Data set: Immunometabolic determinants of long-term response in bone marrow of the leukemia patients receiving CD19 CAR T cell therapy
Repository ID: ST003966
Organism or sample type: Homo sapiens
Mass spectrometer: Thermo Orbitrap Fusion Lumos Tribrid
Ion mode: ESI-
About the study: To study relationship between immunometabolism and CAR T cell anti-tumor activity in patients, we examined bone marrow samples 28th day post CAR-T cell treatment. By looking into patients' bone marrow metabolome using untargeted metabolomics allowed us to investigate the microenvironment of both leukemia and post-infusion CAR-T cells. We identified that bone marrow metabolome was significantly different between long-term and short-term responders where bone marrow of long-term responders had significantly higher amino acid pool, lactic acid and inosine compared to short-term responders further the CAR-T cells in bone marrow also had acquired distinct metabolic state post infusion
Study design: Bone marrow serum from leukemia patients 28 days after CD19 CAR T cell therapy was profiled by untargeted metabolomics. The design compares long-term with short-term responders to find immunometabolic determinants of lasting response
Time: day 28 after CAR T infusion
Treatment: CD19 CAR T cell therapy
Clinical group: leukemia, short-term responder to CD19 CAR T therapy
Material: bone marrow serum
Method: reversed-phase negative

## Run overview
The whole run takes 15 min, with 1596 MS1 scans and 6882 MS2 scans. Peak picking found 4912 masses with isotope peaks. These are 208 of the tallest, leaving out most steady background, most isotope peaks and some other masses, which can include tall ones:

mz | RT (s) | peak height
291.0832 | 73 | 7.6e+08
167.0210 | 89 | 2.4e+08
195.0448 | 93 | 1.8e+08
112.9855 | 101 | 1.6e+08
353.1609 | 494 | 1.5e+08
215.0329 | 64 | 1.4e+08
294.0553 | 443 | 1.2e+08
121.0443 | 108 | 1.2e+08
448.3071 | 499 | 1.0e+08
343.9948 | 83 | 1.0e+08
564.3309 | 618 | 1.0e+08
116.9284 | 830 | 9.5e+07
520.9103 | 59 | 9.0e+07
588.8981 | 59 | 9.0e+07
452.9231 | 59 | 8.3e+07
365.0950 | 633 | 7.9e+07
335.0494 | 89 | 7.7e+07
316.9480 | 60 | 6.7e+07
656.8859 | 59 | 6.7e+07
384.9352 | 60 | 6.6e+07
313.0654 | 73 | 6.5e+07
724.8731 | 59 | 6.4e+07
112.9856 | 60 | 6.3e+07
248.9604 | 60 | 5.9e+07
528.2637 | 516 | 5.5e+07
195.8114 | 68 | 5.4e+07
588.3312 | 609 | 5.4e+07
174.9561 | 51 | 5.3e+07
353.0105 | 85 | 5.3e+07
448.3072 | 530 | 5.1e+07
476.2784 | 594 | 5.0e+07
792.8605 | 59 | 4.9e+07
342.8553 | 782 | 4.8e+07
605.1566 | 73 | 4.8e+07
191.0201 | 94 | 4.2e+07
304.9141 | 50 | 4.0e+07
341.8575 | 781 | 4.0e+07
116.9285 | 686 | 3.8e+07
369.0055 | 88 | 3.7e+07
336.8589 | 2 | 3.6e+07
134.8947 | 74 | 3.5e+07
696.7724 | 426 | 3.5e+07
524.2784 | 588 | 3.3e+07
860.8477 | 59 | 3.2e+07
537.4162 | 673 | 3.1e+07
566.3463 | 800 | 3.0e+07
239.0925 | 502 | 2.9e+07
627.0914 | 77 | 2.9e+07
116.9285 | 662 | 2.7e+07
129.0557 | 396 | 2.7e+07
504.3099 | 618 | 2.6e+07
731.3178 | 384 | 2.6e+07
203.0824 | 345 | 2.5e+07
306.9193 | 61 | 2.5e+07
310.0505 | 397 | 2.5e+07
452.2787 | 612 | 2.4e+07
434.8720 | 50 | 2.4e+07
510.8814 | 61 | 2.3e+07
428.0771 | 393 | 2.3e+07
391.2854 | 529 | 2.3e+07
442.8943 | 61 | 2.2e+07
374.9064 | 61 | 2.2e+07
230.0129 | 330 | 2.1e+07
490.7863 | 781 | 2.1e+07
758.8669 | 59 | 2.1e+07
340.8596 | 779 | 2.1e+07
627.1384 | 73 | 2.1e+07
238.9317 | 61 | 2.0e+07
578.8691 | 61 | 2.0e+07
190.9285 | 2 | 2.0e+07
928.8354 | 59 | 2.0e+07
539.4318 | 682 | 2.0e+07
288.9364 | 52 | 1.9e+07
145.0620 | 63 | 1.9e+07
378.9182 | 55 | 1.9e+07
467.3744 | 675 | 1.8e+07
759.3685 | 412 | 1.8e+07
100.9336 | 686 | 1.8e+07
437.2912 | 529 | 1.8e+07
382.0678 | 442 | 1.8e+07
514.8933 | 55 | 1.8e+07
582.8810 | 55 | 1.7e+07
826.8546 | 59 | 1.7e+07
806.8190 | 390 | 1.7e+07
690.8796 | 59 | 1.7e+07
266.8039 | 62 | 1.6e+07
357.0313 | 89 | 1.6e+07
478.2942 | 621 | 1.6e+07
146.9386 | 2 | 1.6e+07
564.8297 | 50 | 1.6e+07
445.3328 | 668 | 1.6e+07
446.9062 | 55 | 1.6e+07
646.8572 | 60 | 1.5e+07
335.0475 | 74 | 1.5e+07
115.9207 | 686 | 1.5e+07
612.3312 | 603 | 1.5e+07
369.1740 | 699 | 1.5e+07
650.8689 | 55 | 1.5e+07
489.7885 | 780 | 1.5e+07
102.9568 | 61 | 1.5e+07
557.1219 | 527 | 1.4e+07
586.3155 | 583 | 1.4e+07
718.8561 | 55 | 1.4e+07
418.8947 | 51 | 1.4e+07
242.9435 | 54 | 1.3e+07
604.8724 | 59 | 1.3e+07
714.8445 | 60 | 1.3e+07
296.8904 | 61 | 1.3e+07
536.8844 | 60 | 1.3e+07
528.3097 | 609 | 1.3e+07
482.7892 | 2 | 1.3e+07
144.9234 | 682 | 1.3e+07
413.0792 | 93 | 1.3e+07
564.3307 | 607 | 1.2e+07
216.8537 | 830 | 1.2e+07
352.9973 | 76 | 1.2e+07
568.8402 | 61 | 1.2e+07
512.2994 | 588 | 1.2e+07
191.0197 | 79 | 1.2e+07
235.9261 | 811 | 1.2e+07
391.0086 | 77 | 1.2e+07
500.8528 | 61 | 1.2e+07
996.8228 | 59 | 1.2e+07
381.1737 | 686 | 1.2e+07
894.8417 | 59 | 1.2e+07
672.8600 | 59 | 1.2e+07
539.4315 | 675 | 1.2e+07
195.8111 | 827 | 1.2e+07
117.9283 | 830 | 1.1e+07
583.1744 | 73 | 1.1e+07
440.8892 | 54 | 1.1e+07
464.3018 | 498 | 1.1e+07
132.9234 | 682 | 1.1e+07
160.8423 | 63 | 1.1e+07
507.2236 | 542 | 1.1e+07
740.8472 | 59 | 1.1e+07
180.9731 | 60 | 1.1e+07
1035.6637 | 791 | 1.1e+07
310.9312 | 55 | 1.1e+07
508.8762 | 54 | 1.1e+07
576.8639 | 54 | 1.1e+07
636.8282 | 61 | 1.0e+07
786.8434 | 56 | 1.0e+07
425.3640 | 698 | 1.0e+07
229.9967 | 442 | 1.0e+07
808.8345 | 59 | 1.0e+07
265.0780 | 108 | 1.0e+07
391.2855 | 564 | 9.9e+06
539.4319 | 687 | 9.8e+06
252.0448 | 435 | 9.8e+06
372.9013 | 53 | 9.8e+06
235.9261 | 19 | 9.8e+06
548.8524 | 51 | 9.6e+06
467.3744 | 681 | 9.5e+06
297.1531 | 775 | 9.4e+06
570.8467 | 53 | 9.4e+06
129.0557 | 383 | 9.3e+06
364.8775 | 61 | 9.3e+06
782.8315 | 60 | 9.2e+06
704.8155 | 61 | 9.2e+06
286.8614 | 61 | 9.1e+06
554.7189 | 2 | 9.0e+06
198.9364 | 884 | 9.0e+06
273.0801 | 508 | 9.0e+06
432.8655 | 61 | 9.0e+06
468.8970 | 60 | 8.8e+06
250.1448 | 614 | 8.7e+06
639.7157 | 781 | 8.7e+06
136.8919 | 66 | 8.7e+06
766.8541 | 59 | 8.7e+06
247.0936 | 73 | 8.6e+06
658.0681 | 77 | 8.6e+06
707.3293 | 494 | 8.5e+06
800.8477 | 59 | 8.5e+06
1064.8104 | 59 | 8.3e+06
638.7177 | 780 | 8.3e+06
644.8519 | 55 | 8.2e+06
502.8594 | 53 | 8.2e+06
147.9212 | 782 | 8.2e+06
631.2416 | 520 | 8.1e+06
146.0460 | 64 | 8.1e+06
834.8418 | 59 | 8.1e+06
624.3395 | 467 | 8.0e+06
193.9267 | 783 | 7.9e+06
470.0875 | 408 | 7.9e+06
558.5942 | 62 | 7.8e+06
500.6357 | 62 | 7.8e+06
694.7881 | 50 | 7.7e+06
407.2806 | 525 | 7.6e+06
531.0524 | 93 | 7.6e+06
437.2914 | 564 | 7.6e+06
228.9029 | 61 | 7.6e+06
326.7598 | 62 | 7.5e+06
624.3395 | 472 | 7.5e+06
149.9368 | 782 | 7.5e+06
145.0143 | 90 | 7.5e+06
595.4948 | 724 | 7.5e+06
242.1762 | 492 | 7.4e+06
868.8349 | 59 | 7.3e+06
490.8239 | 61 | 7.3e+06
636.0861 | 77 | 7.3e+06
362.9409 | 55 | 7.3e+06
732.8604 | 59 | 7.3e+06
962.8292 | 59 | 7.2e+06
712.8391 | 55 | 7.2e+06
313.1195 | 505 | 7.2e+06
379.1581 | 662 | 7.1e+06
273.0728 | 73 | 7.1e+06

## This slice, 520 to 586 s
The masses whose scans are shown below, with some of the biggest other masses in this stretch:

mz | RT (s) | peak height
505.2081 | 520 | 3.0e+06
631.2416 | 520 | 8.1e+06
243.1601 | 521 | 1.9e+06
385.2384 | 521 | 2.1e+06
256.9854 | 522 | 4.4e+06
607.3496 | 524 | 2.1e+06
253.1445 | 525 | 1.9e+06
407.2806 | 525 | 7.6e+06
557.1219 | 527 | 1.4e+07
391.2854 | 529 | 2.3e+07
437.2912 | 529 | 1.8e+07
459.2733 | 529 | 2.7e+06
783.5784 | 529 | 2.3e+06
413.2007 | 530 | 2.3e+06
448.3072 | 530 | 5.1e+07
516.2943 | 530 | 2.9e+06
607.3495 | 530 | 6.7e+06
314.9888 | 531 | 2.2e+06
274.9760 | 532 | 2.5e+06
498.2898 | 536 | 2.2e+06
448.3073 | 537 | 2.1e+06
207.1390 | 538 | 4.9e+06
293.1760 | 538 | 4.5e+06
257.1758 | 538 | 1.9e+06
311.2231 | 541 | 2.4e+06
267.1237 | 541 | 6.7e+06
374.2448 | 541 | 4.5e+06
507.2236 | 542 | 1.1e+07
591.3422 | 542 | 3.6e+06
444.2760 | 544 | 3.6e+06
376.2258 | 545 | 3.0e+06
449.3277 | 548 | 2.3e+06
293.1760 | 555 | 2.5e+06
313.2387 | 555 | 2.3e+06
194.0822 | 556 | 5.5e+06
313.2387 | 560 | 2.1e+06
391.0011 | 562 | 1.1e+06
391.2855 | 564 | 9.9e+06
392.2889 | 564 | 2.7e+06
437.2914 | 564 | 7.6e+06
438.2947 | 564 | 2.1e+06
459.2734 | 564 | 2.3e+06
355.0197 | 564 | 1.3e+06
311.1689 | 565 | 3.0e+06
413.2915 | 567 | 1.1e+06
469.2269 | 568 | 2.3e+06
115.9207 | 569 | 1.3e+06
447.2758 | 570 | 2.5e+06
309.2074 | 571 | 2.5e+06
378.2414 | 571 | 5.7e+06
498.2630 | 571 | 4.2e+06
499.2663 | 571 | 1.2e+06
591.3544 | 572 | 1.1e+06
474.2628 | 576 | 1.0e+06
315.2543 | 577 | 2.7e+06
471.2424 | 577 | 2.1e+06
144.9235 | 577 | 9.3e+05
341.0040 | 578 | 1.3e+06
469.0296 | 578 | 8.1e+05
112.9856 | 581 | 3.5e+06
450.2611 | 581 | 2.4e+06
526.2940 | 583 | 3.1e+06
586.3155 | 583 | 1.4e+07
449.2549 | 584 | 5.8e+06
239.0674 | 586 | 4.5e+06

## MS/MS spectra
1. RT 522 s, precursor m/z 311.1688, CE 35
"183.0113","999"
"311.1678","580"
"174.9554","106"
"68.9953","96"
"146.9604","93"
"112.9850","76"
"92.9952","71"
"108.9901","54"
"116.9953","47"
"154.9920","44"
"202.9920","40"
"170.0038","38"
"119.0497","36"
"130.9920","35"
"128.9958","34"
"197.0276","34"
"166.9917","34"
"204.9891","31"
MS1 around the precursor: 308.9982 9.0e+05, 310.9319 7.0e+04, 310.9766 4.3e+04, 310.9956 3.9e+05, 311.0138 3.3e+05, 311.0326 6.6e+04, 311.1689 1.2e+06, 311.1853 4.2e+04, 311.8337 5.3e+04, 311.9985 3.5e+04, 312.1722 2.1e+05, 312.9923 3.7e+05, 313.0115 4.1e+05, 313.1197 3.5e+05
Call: Likely formula C17H28O3S ([M-H]-, ion C17H27O3S-). (p = 0.90).
Ranked candidates for C17H28O3S [M-H]-: 4-undecan-3-ylbenzenesulfonic acid, CCCCCCCCC(CC)c1ccc(S(=O)(=O)O)cc1: 0.12; 4-undecan-6-ylbenzenesulfonic acid, CCCCCC(CCCCC)c1ccc(S(=O)(=O)O)cc1: 0.11; 4-undecan-2-ylbenzenesulfonic acid, CCCCCCCCCC(C)c1ccc(S(=O)(=O)O)cc1: 0.06; C11-LAS, CCCCCCC(CCCC)c1ccc(S(=O)(=O)O)cc1: 0.05; none of these: 0.66
Fragment ions: 183.0113: C8H7O3S-; 311.1678: C17H27O3S- precursor

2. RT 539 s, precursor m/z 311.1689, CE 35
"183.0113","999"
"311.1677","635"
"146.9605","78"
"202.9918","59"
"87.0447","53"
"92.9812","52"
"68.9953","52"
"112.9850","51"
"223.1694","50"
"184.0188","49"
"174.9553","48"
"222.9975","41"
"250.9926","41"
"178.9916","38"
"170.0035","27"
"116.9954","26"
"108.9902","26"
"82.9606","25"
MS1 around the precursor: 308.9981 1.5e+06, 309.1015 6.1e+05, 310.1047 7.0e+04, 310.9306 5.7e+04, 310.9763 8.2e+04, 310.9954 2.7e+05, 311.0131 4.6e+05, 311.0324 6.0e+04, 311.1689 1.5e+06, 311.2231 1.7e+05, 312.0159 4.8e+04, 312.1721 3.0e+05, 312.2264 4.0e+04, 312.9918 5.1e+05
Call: Likely formula C17H28O3S ([M-H]-, ion C17H27O3S-). A better scan would help confirm this. (p = 0.77).
Fragment ions: 87.0447: C4H7O2-; 183.0113: C8H7O3S-; 223.1694: C14H23O2- (C3H4OS lost); 311.1677: C17H27O3S- precursor

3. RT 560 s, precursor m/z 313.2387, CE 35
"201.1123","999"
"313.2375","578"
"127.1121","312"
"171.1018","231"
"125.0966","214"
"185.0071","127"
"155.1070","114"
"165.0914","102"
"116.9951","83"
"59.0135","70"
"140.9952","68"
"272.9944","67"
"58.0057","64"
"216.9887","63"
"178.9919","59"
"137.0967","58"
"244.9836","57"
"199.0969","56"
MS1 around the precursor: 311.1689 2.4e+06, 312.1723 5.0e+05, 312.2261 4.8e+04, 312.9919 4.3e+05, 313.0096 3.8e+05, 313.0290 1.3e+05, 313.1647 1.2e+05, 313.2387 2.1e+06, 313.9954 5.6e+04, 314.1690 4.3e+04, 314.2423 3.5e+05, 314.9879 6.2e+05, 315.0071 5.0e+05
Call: Tentatively the lipid FA 18:1;O2 (C18H34O4, [M-H]-). (p = 0.59).
Fragment ions: 59.0135: C2H3O2-; 125.0966: C8H13O-; 127.1121: C8H15O-; 137.0967: C9H13O-; 155.1070: C9H15O2-; 165.0914: C10H13O2-; 171.1018: C9H15O3-; 199.0969: C10H15O4-; 201.1123: C10H17O4-; 313.2375: C18H33O4- precursor

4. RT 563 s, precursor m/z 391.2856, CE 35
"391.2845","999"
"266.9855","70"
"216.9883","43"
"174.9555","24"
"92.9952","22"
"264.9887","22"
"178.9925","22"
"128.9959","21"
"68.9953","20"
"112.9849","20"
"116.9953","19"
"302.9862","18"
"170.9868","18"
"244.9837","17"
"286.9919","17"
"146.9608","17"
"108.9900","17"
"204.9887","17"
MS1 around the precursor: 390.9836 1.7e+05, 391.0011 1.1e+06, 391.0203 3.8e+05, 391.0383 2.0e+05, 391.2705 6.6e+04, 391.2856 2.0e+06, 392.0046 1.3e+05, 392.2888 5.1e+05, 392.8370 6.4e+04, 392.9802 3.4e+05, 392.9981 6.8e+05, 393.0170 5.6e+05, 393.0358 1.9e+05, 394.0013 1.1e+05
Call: Tentative composition C24H39O4-.

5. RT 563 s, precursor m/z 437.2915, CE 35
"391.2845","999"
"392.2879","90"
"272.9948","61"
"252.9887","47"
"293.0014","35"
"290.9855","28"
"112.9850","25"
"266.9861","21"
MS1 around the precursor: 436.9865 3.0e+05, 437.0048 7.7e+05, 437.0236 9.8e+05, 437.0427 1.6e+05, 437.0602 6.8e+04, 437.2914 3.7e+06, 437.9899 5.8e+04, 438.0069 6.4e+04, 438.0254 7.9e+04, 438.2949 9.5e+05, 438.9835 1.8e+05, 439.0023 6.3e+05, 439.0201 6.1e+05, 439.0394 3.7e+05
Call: Elutes with scan 4, and the two masses fit one molecule, C24H40O4, as [M-H]- there and [M+HCOO]- here. So this ion is probably C25H41O6-.
Fragment ions: 391.2845: C24H39O4- (CH2O2 lost)

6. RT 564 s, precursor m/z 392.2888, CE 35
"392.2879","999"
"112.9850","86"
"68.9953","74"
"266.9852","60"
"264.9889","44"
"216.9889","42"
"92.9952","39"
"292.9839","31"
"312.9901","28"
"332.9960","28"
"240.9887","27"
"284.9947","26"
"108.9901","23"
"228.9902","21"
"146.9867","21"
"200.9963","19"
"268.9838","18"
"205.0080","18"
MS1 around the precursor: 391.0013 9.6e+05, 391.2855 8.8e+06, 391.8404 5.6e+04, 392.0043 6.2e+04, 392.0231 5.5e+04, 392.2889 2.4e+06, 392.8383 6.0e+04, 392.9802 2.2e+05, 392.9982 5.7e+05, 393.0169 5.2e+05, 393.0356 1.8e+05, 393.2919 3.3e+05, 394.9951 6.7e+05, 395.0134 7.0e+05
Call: Ion formula C24H39O4-; adduct and structure open. The selected precursor is its M+1 isotope peak.

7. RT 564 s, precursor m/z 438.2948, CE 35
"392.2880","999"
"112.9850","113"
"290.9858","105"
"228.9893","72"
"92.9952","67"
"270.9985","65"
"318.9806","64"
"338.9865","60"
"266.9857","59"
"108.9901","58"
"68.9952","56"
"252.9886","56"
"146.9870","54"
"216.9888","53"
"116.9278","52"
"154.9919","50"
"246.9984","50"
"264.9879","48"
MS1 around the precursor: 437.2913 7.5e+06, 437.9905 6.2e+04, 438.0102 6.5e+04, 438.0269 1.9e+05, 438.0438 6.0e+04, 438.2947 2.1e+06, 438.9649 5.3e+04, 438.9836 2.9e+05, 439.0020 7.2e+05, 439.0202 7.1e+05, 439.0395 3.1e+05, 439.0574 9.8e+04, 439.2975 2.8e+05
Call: Ion formula C25H41O6-; adduct and structure open. The selected precursor is its M+1 isotope peak. The spectrum may be mixed.

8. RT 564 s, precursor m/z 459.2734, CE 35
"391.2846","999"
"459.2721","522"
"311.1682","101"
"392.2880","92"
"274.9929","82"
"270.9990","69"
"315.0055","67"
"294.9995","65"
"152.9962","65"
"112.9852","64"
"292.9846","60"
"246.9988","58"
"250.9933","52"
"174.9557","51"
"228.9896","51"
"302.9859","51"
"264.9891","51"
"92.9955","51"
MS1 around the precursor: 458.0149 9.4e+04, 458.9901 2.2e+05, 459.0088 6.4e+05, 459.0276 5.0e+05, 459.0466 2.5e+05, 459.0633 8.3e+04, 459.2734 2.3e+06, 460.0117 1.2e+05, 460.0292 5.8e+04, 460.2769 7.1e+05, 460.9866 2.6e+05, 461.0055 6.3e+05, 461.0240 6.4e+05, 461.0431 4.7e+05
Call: Comes out with scan 4, and together they fit one molecule, C24H40O4, as [M-H]- there and [M-H+HCOONa]- here. So this ion is probably C25H40NaO6-.

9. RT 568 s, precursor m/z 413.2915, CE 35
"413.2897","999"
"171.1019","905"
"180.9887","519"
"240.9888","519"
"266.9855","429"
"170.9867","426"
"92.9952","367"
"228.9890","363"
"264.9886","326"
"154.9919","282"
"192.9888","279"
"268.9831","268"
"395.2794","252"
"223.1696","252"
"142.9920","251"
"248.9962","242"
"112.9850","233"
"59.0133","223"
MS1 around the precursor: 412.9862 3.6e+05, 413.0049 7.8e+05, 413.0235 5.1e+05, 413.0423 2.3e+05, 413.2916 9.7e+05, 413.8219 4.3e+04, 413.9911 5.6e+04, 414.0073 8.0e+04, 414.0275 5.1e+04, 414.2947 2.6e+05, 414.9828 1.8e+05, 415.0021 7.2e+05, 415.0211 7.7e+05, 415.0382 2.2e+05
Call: No confident match or formula. The spectrum may be mixed.

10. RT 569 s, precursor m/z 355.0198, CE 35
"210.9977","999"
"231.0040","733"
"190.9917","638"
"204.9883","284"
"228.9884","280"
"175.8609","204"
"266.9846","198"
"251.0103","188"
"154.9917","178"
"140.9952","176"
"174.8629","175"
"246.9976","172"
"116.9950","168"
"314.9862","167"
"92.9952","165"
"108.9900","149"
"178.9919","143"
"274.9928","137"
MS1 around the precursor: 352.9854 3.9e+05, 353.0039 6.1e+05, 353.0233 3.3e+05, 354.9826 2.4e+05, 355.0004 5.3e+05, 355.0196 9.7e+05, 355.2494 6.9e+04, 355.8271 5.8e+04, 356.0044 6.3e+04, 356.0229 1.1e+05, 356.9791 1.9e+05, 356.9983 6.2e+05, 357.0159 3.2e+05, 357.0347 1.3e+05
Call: Unknown.

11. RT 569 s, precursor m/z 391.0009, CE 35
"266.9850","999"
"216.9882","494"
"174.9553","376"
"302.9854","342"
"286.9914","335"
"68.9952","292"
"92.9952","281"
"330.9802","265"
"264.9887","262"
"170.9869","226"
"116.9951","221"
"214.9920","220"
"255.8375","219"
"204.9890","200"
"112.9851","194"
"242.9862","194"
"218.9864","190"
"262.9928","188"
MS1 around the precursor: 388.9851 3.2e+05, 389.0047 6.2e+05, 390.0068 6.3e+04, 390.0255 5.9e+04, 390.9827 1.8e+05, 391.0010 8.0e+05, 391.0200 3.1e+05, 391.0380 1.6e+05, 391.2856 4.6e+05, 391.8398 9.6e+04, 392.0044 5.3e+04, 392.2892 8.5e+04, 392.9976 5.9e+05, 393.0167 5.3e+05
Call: Unassigned. The spectrum may be mixed.

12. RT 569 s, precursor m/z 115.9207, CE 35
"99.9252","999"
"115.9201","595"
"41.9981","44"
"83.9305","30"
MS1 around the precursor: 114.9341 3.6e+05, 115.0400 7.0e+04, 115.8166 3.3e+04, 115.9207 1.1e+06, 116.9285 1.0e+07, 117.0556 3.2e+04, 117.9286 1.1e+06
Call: Reads as inorganic or metal-containing ion. A better scan would help confirm this. (p = 0.78)

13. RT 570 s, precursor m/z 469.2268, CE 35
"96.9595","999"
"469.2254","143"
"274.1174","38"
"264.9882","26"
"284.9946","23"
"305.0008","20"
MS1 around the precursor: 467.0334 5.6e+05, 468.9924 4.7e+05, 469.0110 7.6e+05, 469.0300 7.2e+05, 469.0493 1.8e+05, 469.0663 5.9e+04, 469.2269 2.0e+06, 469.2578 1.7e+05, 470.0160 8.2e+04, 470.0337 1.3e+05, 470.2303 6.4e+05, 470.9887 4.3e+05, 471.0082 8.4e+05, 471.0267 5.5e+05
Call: Tentative composition C24H37O7S-. (p = 0.51) The spectrum may be mixed.
Fragment ions: 96.9595: HO4S-; 469.2254: C24H37O7S- precursor

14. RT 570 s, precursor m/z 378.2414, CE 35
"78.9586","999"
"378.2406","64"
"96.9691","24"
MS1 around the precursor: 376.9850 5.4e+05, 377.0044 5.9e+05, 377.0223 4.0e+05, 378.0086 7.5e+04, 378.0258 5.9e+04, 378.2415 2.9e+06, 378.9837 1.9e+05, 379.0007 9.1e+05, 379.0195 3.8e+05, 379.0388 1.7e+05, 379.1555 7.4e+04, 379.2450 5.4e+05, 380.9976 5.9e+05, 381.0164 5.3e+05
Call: Likely the lipid SPBP 18:1;O2 (C18H38NO5P, [M-H]-). (p = 0.87).
Fragment ions: 78.9586: O3P-; 378.2406: C18H37NO5P- precursor

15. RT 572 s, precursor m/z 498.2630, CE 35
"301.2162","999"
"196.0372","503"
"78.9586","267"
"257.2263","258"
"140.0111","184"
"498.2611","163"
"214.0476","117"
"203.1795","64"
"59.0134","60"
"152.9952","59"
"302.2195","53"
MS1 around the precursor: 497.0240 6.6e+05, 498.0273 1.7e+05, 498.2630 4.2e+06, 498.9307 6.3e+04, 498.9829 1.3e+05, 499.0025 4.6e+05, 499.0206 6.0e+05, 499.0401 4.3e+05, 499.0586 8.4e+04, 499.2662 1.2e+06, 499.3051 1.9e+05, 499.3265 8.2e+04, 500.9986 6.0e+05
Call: lysophosphatidylethanolamine; LPE 20:5; C25H42NO7P; [M-H]-.
Fragment ions: 59.0134: C2H3O2-; 78.9586: O3P-; 140.0111: C2H7NO4P-; 152.9952: C3H6O5P-; 196.0372: C5H11NO5P-; 203.1795: C15H23-; 214.0476: C5H13NO6P-; 257.2263: C19H29-; 301.2162: C20H29O2-; 498.2611: C25H41NO7P- precursor

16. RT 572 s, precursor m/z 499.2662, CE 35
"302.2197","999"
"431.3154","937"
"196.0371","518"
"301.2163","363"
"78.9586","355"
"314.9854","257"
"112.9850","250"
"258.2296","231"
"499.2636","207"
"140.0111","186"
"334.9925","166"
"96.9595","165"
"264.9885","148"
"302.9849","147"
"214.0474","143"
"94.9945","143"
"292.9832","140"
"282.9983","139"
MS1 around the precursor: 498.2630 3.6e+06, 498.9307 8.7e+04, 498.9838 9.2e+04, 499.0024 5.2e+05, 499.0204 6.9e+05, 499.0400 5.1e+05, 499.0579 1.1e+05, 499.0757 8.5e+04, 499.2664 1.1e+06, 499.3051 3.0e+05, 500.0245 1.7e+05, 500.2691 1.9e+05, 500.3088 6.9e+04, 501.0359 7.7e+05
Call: Ion formula C25H41NO7P-; adduct and structure open. The selected precursor is its M+1 isotope peak. The spectrum may be mixed.

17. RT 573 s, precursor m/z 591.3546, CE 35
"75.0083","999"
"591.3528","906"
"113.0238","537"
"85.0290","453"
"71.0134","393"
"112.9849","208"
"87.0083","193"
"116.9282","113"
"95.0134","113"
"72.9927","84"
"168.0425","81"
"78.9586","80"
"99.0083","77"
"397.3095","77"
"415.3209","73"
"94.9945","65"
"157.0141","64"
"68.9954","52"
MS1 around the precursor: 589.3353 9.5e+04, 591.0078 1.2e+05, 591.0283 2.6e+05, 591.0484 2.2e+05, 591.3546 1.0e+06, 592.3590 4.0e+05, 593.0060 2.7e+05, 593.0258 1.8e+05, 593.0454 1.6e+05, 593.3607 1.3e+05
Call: Likely formula C33H52O9 ([M-H]-, ion C33H51O9-). (p = 0.92).
Ranked candidates for C33H52O9 [M-H]-: calcitriol 25-O-(beta-glucuronide), C=C1C(=CC=C2CCCC3(C)C2CCC3C(C)CCCC(C)(C)OC2OC(C(=O)O)C(O)C(O)C2O)CC(O)CC1O: 0.07; C=C1CCC(O)CC1=CC=C1CCCC2(C)C1CCC2C(C)CCC(OC1OC(C(=O)O)C(O)C(O)C1O)C(C)(C)O: 0.03; none of these: 0.90
Fragment ions: 71.0134: C3H3O2-; 72.9927: C2HO3-; 75.0083: C2H3O3-; 85.0290: C4H5O2-; 87.0083: C3H3O3-; 95.0134: C5H3O2-; 99.0083: C4H3O3-; 113.0238: C5H5O3-; 157.0141: C6H5O5-; 397.3095: C27H41O2-; 591.3528: C33H51O9- precursor

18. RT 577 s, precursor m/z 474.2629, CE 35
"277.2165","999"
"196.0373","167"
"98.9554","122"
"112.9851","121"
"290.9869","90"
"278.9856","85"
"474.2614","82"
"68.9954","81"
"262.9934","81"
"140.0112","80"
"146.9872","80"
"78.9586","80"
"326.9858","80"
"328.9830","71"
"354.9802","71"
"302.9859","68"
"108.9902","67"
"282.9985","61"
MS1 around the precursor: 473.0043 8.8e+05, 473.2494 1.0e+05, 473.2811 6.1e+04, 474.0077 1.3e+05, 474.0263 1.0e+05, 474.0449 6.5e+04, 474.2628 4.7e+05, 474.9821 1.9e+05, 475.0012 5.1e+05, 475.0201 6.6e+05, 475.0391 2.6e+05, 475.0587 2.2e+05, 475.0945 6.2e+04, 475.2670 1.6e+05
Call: Likely the lipid LPE 18:3 (C23H42NO7P, [M-H]-). (p = 0.75) The spectrum may be mixed.
Fragment ions: 78.9586: O3P-; 140.0112: C2H7NO4P-; 196.0373: C5H11NO5P-; 277.2165: C18H29O2-; 474.2614: C23H41NO7P- precursor

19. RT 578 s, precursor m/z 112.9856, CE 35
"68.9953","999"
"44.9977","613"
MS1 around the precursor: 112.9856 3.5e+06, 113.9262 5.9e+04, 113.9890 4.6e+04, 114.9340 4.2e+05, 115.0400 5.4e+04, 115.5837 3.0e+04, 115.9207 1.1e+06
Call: Likely Trifluoroacetic acid, O=C(O)C(F)(F)F (C2HF3O2, [M-H]-). (p = 0.81). Class: Carboxylic acids and derivatives.
Ranked candidates for C2HF3O2 [M-H]-: Trifluoroacetic acid, O=C(O)C(F)(F)F: 0.81; none of these: 0.19
Fragment ions: 68.9953: CF3- (CO2 lost)

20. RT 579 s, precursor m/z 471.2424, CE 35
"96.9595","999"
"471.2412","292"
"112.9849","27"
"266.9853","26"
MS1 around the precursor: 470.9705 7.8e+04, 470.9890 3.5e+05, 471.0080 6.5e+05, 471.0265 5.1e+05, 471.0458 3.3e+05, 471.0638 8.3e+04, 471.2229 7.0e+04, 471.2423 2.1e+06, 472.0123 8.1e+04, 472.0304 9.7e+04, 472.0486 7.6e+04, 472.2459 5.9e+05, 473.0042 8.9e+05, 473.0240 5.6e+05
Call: Tentative composition C24H39O7S-. (p = 0.51).
Fragment ions: 96.9595: HO4S-; 471.2412: C24H39O7S- precursor

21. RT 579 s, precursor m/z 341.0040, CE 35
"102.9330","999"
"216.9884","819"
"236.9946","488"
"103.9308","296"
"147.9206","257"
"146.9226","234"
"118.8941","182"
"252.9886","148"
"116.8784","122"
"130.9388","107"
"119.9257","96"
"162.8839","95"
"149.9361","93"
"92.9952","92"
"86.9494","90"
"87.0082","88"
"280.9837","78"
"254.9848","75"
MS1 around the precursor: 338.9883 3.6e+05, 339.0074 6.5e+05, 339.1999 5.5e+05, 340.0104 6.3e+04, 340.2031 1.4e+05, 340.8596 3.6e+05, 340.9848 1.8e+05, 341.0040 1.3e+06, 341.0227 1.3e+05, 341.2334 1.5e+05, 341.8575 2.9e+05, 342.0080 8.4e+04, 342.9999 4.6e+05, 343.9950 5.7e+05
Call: Reads as nickel adduct ion (NiC10H11N4O6-). (p = 0.56)

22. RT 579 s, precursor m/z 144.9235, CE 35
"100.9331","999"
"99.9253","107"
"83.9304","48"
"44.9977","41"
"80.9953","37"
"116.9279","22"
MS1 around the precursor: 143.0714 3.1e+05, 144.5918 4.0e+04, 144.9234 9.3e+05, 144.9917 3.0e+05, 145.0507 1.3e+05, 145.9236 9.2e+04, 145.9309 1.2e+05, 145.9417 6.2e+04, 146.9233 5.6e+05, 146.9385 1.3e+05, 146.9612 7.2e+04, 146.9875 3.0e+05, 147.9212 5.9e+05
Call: Reads as inorganic or metal-containing ion. (p = 0.80)

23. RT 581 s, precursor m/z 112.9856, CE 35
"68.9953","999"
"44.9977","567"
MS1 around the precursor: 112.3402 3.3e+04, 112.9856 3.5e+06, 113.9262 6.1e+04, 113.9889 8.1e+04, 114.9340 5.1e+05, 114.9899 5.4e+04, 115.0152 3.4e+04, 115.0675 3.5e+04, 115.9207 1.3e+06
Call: Likely Trifluoroacetic acid, O=C(O)C(F)(F)F (C2HF3O2, [M-H]-). (p = 0.81).
Ranked candidates for C2HF3O2 [M-H]-: Trifluoroacetic acid, O=C(O)C(F)(F)F: 0.81; none of these: 0.19
Fragment ions: 68.9953: CF3- (CO2 lost)

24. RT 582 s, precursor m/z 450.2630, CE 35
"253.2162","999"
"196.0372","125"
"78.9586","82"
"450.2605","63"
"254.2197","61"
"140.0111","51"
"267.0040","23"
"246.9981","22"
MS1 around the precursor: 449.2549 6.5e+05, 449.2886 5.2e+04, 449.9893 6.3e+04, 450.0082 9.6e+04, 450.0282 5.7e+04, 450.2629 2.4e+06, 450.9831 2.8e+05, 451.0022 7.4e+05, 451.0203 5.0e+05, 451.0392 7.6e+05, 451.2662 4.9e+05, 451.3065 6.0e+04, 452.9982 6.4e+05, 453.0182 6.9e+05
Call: [M-H]- of LPE 16:1, C21H42NO7P (rule-based lipid annotation). The chain is known only by its carbons and double bonds.
Fragment ions: 78.9586: O3P-; 140.0111: C2H7NO4P-; 196.0372: C5H11NO5P-; 253.2162: C16H29O2-; 450.2605: C21H41NO7P- precursor

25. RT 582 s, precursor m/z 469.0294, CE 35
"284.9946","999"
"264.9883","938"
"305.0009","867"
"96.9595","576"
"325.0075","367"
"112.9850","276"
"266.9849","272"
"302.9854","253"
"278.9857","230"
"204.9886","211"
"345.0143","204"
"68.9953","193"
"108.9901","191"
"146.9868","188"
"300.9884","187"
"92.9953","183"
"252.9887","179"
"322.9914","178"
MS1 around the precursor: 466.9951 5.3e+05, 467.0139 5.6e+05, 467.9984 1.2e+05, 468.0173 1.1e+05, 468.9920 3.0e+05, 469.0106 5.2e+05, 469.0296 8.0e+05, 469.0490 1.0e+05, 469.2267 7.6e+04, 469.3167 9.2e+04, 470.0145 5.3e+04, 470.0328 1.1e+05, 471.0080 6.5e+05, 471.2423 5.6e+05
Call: Reads as metal adduct ion. (p = 0.53) The spectrum may be mixed.

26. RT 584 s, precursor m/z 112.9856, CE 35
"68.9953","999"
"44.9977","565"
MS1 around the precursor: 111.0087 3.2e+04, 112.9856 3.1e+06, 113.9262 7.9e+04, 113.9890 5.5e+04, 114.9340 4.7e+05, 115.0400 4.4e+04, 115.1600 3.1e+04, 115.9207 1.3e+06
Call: Likely Trifluoroacetic acid, O=C(O)C(F)(F)F (C2HF3O2, [M-H]-). (p = 0.81).
Ranked candidates for C2HF3O2 [M-H]-: Trifluoroacetic acid, O=C(O)C(F)(F)F: 0.81; none of these: 0.19
Fragment ions: 68.9953: CF3- (CO2 lost)

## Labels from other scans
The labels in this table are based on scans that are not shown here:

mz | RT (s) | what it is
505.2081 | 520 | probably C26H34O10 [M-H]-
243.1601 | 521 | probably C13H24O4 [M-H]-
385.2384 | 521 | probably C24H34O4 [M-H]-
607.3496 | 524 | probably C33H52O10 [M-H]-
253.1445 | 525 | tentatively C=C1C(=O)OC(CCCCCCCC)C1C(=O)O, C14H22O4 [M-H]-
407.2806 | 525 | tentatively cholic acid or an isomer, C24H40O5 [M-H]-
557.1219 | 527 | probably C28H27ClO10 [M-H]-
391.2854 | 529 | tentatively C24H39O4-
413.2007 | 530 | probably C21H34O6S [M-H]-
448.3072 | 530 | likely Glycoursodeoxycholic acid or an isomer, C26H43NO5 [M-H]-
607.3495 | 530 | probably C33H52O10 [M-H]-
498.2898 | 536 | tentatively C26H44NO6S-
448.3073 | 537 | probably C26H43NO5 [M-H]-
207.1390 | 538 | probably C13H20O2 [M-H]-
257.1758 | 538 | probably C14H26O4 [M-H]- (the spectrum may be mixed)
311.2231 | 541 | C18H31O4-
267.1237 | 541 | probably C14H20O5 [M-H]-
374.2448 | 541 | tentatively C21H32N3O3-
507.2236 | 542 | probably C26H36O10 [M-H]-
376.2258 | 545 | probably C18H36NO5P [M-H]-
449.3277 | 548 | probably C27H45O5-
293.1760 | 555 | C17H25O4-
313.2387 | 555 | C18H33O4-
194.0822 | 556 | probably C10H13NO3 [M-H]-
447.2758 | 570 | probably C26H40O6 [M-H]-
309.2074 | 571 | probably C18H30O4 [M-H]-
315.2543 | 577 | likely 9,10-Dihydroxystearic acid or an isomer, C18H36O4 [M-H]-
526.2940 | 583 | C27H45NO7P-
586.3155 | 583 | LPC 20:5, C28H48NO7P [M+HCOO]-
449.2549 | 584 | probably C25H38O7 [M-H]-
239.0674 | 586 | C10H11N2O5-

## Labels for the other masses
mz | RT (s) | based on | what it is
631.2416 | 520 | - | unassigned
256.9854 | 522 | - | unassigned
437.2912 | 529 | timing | probably [M+HCOO]- of the molecule that gives 391.2854 (tentatively C24H40O4)
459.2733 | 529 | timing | probably [M-H+HCOONa]- of the molecule that gives 391.2854 (tentatively C24H40O4)
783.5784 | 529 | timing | probably [2M-H]- of the molecule that gives 391.2854 (tentatively C24H40O4)
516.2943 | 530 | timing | probably [M-H+HCOONa]- of the molecule that gives 448.3072 (likely Glycoursodeoxycholic acid or an isomer)
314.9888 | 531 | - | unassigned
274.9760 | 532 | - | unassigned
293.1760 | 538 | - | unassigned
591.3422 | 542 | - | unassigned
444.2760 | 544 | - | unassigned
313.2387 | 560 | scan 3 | tentatively FA 18:1;O2, C18H34O4 [M-H]-
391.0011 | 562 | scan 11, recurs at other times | unassigned (perhaps background, or a peak's tail)
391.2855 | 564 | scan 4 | tentatively C24H39O4-, which with 437.2914 and 459.2734 fits [M-H]- of C24H40O4
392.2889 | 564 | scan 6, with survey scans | probably an isotope peak of 391.2855
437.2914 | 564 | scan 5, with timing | probably [M+HCOO]- of the molecule that gives 391.2855 (tentatively C24H40O4)
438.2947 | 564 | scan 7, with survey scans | probably an isotope peak of 437.2914
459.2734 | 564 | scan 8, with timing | probably [M-H+HCOONa]- of the molecule that gives 391.2855 (tentatively C24H40O4)
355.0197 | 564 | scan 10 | unassigned
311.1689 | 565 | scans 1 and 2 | probably C17H28O3S [M-H]-
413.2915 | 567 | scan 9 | unassigned
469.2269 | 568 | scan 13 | tentatively C24H37O7S- (the spectrum may be mixed)
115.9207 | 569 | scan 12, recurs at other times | probably an inorganic or metal-containing ion (perhaps background, or a peak's tail)
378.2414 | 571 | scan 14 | likely SPBP 18:1;O2, C18H38NO5P [M-H]-
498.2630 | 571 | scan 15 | LPE 20:5, C25H42NO7P [M-H]-
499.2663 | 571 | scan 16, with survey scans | probably an isotope peak of 498.2630
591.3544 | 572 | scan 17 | probably C33H52O9 [M-H]-
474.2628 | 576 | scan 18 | likely LPE 18:3, C23H42NO7P [M-H]- (the spectrum may be mixed)
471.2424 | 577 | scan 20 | tentatively C24H39O7S-
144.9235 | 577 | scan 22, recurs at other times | probably an inorganic or metal-containing ion (perhaps background, or a peak's tail)
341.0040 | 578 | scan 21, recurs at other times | probably a nickel adduct ion (perhaps background, or a peak's tail)
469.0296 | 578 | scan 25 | probably a metal adduct ion
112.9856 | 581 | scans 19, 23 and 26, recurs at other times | likely Trifluoroacetic acid, C2HF3O2 [M-H]-, usually a lab contaminant (perhaps background, or a peak's tail)
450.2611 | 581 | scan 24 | LPE 16:1, C21H42NO7P [M-H]-

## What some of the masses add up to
- At 529 s, 4 masses probably come from one molecule, C24H40O4: 391.2854 [M-H]-, 437.2912 [M+HCOO]-, 459.2733 [M-H+HCOONa]- and 783.5784 [2M-H]-.
- At 530 s, 2 masses probably come from one molecule, likely Glycoursodeoxycholic acid or an isomer (C26H43NO5): 448.3072 [M-H]- and 516.2943 [M-H+HCOONa]-.
- At 564 s, 3 masses probably come from one molecule, C24H40O4: 391.2855 [M-H]-, 437.2914 [M+HCOO]- and 459.2734 [M-H+HCOONa]-.